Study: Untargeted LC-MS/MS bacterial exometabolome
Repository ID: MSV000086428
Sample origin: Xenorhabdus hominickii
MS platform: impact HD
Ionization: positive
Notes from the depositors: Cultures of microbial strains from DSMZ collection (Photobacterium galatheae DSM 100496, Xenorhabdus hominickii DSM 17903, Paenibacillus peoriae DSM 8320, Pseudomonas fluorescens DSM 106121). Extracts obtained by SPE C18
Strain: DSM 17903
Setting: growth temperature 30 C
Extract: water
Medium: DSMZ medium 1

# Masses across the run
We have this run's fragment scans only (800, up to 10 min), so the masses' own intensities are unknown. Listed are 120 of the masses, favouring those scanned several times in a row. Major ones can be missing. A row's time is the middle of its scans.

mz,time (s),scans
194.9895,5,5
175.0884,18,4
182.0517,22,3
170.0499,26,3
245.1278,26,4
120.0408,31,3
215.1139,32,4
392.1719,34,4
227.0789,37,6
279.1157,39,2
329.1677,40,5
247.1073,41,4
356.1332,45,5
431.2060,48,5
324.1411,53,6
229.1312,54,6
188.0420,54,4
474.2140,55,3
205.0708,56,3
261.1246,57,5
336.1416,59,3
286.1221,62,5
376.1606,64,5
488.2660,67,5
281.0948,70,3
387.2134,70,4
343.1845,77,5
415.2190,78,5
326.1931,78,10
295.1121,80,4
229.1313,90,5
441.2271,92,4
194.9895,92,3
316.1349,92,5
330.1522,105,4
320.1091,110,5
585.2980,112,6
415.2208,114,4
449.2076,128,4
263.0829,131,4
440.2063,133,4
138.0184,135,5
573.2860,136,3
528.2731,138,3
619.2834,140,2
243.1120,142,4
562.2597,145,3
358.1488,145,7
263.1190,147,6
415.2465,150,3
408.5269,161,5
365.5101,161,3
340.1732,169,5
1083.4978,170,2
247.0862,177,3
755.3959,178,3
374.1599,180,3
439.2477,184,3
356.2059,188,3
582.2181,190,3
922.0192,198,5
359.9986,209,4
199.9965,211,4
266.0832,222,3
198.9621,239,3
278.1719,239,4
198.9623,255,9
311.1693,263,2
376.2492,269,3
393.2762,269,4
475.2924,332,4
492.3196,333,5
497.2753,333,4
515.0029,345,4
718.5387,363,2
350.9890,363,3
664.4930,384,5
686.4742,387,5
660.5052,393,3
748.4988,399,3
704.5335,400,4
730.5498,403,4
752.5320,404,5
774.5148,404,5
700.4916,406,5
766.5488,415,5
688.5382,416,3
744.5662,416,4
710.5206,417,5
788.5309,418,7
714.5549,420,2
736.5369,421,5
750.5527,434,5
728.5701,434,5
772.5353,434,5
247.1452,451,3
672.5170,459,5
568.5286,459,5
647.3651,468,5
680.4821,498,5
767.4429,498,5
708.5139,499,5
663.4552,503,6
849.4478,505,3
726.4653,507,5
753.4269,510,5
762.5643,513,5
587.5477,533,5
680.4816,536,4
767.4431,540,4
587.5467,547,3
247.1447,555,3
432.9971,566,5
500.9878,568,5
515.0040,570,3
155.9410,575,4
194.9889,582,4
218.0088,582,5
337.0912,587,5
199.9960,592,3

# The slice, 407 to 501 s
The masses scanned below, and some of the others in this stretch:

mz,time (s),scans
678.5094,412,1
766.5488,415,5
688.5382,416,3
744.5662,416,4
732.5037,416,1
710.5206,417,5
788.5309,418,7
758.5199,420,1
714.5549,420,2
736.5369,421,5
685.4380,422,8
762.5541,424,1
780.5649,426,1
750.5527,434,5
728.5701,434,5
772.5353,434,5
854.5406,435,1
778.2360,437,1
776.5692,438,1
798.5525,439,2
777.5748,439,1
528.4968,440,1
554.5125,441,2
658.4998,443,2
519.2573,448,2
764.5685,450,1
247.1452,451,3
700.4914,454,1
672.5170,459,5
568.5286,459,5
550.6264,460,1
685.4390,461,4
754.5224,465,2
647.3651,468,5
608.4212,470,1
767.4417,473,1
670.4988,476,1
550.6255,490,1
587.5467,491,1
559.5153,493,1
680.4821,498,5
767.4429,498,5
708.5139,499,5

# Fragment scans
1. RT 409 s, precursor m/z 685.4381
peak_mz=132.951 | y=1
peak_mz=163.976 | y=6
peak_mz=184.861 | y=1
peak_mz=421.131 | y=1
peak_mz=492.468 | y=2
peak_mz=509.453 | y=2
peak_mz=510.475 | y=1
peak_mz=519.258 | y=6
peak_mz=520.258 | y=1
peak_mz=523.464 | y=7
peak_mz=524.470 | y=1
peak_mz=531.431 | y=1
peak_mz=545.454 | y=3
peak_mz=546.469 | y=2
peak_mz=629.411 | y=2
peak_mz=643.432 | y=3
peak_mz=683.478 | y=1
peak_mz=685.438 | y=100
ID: Ion formula probably C42H63NaO4P+. Another ion of the same compound would help confirm this.

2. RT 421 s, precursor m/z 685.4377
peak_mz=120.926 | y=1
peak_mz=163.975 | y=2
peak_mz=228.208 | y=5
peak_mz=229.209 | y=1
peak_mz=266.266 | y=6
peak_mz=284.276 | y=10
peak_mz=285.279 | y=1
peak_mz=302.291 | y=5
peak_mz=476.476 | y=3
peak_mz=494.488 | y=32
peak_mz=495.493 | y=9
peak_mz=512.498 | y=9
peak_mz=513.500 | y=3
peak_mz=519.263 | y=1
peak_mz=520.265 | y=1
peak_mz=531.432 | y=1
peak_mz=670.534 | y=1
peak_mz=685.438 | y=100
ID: Ion formula probably C42H63NaO4P+. Another ion of the same compound would help confirm this.

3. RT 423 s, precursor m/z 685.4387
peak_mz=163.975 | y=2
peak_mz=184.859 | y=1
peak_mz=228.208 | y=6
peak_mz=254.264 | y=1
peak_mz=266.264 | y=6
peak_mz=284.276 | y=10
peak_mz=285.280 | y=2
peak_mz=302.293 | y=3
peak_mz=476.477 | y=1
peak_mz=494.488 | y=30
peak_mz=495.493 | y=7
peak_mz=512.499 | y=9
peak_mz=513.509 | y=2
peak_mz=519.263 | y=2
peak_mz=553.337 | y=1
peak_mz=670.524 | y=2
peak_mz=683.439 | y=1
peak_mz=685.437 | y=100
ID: Ion formula probably C42H63NaO4P+. Another ion of the same compound would help confirm this.

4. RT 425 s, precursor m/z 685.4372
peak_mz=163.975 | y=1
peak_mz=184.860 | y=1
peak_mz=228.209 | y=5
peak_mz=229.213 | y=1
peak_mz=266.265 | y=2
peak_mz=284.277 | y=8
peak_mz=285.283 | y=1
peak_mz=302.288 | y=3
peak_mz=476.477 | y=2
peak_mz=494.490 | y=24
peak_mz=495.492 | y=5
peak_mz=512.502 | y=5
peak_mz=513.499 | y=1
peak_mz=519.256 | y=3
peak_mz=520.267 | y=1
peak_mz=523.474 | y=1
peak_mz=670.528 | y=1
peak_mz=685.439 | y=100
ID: Ion formula probably C42H63NaO4P+. Another ion of the same compound would help confirm this.

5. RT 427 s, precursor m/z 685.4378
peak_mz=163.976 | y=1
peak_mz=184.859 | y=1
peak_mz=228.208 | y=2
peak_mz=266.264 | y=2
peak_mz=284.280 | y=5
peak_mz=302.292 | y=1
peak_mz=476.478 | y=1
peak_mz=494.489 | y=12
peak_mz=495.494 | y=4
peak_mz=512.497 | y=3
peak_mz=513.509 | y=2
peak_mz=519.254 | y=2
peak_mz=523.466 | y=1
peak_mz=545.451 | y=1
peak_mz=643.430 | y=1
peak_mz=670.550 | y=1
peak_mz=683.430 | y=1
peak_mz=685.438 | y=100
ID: Ion formula probably C42H63NaO4P+. Another ion of the same compound would help confirm this.

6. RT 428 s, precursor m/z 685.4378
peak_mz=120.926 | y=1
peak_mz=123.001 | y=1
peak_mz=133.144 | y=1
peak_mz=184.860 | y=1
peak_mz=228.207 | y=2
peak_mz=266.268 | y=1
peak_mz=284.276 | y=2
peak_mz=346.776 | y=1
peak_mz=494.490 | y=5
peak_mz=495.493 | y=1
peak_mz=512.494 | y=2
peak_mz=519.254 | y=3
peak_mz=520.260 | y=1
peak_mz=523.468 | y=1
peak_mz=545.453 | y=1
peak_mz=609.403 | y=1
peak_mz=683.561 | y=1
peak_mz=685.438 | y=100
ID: Ion formula probably C42H63NaO4P+. Another ion of the same compound would help confirm this.

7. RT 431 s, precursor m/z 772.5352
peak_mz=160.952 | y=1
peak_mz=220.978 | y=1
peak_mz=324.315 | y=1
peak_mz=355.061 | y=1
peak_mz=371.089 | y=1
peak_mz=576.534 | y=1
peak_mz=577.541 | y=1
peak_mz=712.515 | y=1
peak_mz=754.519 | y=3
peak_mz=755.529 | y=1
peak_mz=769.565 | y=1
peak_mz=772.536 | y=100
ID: Precursor loses H2O to 754.519, C2H4O2 to 712.515.

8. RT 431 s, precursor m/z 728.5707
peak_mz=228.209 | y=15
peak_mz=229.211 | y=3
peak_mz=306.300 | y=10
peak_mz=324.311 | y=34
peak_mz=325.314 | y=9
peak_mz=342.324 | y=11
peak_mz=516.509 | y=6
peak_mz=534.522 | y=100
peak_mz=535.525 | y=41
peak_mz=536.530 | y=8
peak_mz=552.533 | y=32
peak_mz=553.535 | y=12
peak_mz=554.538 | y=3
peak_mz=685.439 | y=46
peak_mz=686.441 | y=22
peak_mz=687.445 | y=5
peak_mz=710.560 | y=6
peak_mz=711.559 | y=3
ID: Ion formula probably C41H78NO9+. Estimated probability 0.69.
Assigned peaks:
534.522 = C35H68NO2+
552.533 = C35H70NO3+
710.560 = C41H76NO8+ (H2O lost)

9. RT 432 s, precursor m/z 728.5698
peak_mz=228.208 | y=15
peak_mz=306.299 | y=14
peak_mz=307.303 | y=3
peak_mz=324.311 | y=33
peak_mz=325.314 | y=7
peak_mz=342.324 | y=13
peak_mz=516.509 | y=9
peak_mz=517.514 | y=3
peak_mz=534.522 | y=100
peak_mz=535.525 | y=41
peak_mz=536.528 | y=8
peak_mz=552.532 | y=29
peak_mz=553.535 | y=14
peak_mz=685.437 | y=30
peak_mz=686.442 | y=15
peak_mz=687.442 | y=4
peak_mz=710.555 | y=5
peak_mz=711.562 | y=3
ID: Ion formula probably C41H78NO9+. Estimated probability 0.69.
Assigned peaks:
516.509 = C35H66NO+
534.522 = C35H68NO2+
552.532 = C35H70NO3+
710.555 = C41H76NO8+ (H2O lost)

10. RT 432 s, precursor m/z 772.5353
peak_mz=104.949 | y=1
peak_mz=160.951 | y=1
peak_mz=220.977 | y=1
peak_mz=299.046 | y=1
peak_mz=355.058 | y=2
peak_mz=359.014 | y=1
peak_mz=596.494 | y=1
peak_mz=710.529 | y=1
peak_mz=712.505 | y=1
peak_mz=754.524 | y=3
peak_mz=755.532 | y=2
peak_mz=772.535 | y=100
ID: Ion formula probably C43H75NNaO9+. Estimated probability 0.68.
Assigned peaks:
710.529 = C42H73NNaO6+ (CH2O3 lost)
754.524 = C43H73NNaO8+ (H2O lost)
772.535 = C43H75NNaO9+ (precursor)

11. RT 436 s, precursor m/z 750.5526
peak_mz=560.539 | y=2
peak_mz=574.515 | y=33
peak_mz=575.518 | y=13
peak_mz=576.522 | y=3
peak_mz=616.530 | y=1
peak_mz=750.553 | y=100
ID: Precursor loses C6H8O6 to 574.515. Candidate ion formulas, none certain: C43H76NO9+, score 0.38; C41H77NNaO9+, score 0.12.

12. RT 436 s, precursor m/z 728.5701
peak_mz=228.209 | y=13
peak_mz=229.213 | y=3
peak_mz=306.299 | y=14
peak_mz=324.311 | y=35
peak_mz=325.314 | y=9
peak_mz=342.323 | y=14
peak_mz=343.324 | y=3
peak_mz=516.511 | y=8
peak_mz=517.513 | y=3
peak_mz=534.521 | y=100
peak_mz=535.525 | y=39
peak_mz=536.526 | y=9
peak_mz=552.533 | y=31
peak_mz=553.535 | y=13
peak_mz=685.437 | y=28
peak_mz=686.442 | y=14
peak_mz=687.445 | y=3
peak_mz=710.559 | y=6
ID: Ion formula probably C41H78NO9+. Estimated probability 0.69.
Assigned peaks:
516.511 = C35H66NO+
534.521 = C35H68NO2+
552.533 = C35H70NO3+
710.559 = C41H76NO8+ (H2O lost)

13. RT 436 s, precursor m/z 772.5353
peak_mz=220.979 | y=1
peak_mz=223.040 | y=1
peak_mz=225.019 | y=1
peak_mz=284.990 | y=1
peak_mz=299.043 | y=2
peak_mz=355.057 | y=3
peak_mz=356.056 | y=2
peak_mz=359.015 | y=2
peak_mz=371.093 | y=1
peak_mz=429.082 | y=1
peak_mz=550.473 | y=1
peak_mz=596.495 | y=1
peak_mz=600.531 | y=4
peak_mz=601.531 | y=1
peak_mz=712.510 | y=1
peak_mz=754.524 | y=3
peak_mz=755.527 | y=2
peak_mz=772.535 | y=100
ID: Precursor loses H2O to 754.524, C2H4O2 to 712.510.

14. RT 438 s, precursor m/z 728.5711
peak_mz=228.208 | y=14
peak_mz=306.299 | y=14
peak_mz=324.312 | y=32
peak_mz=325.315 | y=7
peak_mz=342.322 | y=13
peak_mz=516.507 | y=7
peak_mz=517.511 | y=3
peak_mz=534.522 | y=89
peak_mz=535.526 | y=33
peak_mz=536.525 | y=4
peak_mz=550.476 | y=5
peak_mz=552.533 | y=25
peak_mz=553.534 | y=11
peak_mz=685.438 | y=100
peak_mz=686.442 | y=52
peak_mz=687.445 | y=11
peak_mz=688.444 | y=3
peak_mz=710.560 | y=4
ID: Ion formula probably C41H78NO9+. Much of the strong signal is not assigned to this ion.

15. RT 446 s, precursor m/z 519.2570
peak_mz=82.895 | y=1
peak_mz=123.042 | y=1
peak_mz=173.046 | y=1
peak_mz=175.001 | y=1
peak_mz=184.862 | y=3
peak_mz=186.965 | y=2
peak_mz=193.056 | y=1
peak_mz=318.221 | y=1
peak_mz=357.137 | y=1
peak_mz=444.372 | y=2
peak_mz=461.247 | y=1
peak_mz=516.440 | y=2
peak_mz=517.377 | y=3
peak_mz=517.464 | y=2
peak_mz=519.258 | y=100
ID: Composition C27H34F3N4O3+; not identified further. This scan alone may not settle the call.

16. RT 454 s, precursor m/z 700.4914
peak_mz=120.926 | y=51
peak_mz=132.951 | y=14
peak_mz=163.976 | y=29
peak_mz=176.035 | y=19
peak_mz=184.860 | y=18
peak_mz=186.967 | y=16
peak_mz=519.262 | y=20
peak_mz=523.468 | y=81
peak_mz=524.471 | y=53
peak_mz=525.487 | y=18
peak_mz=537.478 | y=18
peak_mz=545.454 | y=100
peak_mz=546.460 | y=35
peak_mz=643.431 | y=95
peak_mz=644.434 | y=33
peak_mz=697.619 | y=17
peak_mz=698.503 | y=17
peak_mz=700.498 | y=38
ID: Ion C36H72NNaO8P+, likely [M+Na]+ of C36H72NO8P; structure open. Estimated probability 0.85.
Assigned peaks:
163.976 = C3H3NO5P+
176.035 = C9H6NO3+
524.471 = C32H62NO4+
525.487 = C33H65O4+
643.431 = C33H65NaO8P+ (C3H7N lost)

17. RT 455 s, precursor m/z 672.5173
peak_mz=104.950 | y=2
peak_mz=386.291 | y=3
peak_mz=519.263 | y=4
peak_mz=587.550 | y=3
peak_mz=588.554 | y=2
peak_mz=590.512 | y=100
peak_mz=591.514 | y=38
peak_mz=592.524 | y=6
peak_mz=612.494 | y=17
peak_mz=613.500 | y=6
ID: Likely inorganic or metal-containing ion. Estimated probability 0.80.

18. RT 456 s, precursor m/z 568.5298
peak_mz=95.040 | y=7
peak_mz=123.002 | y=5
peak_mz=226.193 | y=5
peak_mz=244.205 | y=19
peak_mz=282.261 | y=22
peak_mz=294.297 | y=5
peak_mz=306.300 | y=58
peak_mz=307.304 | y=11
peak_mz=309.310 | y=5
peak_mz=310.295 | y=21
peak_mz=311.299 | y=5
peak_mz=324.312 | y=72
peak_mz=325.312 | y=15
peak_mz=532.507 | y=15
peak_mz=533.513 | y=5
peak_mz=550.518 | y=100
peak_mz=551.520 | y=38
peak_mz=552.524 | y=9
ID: Precursor loses H2O to 550.518, 2 H2O to 532.507.

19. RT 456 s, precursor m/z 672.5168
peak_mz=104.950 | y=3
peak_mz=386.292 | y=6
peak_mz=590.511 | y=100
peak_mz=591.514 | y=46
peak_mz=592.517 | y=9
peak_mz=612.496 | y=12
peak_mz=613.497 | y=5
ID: Likely inorganic or metal-containing ion. Estimated probability 0.80.

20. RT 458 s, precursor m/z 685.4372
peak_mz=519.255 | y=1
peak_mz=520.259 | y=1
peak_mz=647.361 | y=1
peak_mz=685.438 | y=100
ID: Ion formula probably C42H63NaO4P+. Another ion of the same compound would help confirm this.

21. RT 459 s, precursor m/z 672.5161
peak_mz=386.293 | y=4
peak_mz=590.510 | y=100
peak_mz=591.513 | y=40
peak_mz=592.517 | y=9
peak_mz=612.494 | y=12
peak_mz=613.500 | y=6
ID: Likely inorganic or metal-containing ion. Estimated probability 0.80.

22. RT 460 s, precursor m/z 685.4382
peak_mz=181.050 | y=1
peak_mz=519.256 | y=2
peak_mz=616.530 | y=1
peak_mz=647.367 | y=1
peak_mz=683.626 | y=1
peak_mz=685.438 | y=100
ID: Ion formula probably C42H63NaO4P+. Another ion of the same compound would help confirm this.

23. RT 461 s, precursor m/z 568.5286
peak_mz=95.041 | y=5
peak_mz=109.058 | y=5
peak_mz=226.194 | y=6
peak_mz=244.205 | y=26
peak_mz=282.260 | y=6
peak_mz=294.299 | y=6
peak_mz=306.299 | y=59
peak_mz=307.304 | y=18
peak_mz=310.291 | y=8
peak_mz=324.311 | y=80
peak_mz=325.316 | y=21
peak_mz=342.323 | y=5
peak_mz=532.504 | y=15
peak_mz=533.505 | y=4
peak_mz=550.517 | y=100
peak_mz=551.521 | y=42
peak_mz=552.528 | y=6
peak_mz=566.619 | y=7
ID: Precursor loses H2O to 550.517, 2 H2O to 532.504.

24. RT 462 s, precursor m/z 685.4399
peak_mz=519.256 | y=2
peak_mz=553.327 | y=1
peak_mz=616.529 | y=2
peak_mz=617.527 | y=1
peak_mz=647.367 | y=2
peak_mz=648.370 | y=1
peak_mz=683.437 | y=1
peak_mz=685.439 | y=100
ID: Ion formula probably C42H63NaO4P+. Another ion of the same compound would help confirm this.

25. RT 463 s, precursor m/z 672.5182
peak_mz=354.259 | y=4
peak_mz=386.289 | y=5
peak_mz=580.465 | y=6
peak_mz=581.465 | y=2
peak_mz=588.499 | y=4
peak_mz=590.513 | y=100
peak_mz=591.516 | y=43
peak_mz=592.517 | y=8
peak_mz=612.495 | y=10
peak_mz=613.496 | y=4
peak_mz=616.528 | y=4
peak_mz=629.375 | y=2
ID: Likely inorganic or metal-containing ion. Estimated probability 0.80.

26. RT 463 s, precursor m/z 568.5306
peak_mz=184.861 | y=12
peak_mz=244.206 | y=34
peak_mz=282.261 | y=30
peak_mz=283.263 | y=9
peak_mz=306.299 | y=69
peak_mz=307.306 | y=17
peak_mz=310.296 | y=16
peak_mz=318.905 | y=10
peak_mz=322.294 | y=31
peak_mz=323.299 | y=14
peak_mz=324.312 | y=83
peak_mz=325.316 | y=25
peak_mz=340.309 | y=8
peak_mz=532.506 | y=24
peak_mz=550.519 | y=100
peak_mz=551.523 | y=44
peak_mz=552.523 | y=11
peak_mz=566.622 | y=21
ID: Precursor loses H2O to 550.519, 2 H2O to 532.506.

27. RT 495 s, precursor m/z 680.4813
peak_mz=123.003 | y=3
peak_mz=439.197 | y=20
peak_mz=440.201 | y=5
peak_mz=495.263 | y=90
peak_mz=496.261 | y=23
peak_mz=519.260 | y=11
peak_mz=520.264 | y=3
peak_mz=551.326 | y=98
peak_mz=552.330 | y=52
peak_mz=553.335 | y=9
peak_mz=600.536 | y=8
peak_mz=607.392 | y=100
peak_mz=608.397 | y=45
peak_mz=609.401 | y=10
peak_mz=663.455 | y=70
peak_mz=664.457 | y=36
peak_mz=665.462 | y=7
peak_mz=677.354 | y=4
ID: Ion formula probably C42H67NO4P+. Estimated probability 0.86.
Assigned peaks:
495.263 = C30H40O4P+
496.261 = C29H39NO4P+
551.326 = C34H48O4P+
607.392 = C38H56O4P+ (C4H11N lost)
663.455 = C42H64O4P+ (NH3 lost)

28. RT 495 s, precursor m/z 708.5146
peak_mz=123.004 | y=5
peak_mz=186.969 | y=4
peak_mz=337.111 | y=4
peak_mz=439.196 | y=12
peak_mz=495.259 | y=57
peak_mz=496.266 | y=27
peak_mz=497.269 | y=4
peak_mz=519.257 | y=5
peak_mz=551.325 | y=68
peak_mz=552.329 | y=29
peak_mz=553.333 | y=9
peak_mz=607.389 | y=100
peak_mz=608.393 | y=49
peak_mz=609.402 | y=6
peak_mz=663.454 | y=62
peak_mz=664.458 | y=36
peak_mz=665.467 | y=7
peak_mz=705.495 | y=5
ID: Precursor loses C2H7N to 663.454. Candidate ion formulas, none certain: C37H75NO9P+, score 0.11.

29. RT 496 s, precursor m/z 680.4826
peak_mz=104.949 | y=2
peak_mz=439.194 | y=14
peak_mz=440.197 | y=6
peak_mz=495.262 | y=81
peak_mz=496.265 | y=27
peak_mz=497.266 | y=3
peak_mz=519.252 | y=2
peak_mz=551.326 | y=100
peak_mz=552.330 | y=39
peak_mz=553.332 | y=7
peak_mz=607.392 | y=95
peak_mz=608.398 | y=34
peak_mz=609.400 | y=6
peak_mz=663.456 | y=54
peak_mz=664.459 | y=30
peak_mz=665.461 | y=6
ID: Ion formula probably C42H67NO4P+. Estimated probability 0.75.
Assigned peaks:
495.262 = C30H40O4P+
551.326 = C34H48O4P+
607.392 = C38H56O4P+ (C4H11N lost)
663.456 = C42H64O4P+ (NH3 lost)

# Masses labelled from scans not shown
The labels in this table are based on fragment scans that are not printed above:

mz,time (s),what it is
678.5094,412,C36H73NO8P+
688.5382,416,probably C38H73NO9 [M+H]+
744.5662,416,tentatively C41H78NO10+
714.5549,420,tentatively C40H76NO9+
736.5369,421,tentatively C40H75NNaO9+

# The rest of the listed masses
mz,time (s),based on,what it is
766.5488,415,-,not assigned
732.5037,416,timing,probably [M+2Na-H]+ of the molecule that gives 688.5382 (C38H73NO9)
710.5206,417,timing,probably [M+Na]+ of the molecule that gives 688.5382 (C38H73NO9)
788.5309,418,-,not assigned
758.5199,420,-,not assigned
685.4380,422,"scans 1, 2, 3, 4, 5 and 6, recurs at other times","tentatively C42H63NaO4P+ (perhaps background, or a peak's tail)"
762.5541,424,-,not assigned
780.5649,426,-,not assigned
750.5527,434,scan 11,not assigned
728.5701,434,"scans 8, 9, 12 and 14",tentatively C41H78NO9+
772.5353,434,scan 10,tentatively C43H75NNaO9+
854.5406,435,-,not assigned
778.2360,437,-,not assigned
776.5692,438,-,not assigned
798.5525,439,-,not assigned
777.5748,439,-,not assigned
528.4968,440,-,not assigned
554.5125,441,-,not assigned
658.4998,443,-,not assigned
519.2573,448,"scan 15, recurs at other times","probably C27H34F3N4O3+ (perhaps background, or a peak's tail)"
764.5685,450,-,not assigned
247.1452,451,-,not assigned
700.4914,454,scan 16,probably C36H72NO8P [M+Na]+
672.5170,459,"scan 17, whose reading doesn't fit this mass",not assigned
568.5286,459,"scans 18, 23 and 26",not assigned
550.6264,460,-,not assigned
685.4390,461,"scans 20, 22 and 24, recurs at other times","tentatively C42H63NaO4P+ (perhaps background, or a peak's tail)"
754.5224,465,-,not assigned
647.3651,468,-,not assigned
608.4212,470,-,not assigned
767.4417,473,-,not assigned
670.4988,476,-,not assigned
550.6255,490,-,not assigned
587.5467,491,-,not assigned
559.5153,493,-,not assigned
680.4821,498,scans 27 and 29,tentatively C42H67NO4P+
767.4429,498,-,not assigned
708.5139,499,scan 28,not assigned

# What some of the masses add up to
- At 416 s, 3 masses probably come from one molecule, C38H73NO9: 688.5382 [M+H]+, 710.5206 [M+Na]+ and 732.5037 [M+2Na-H]+.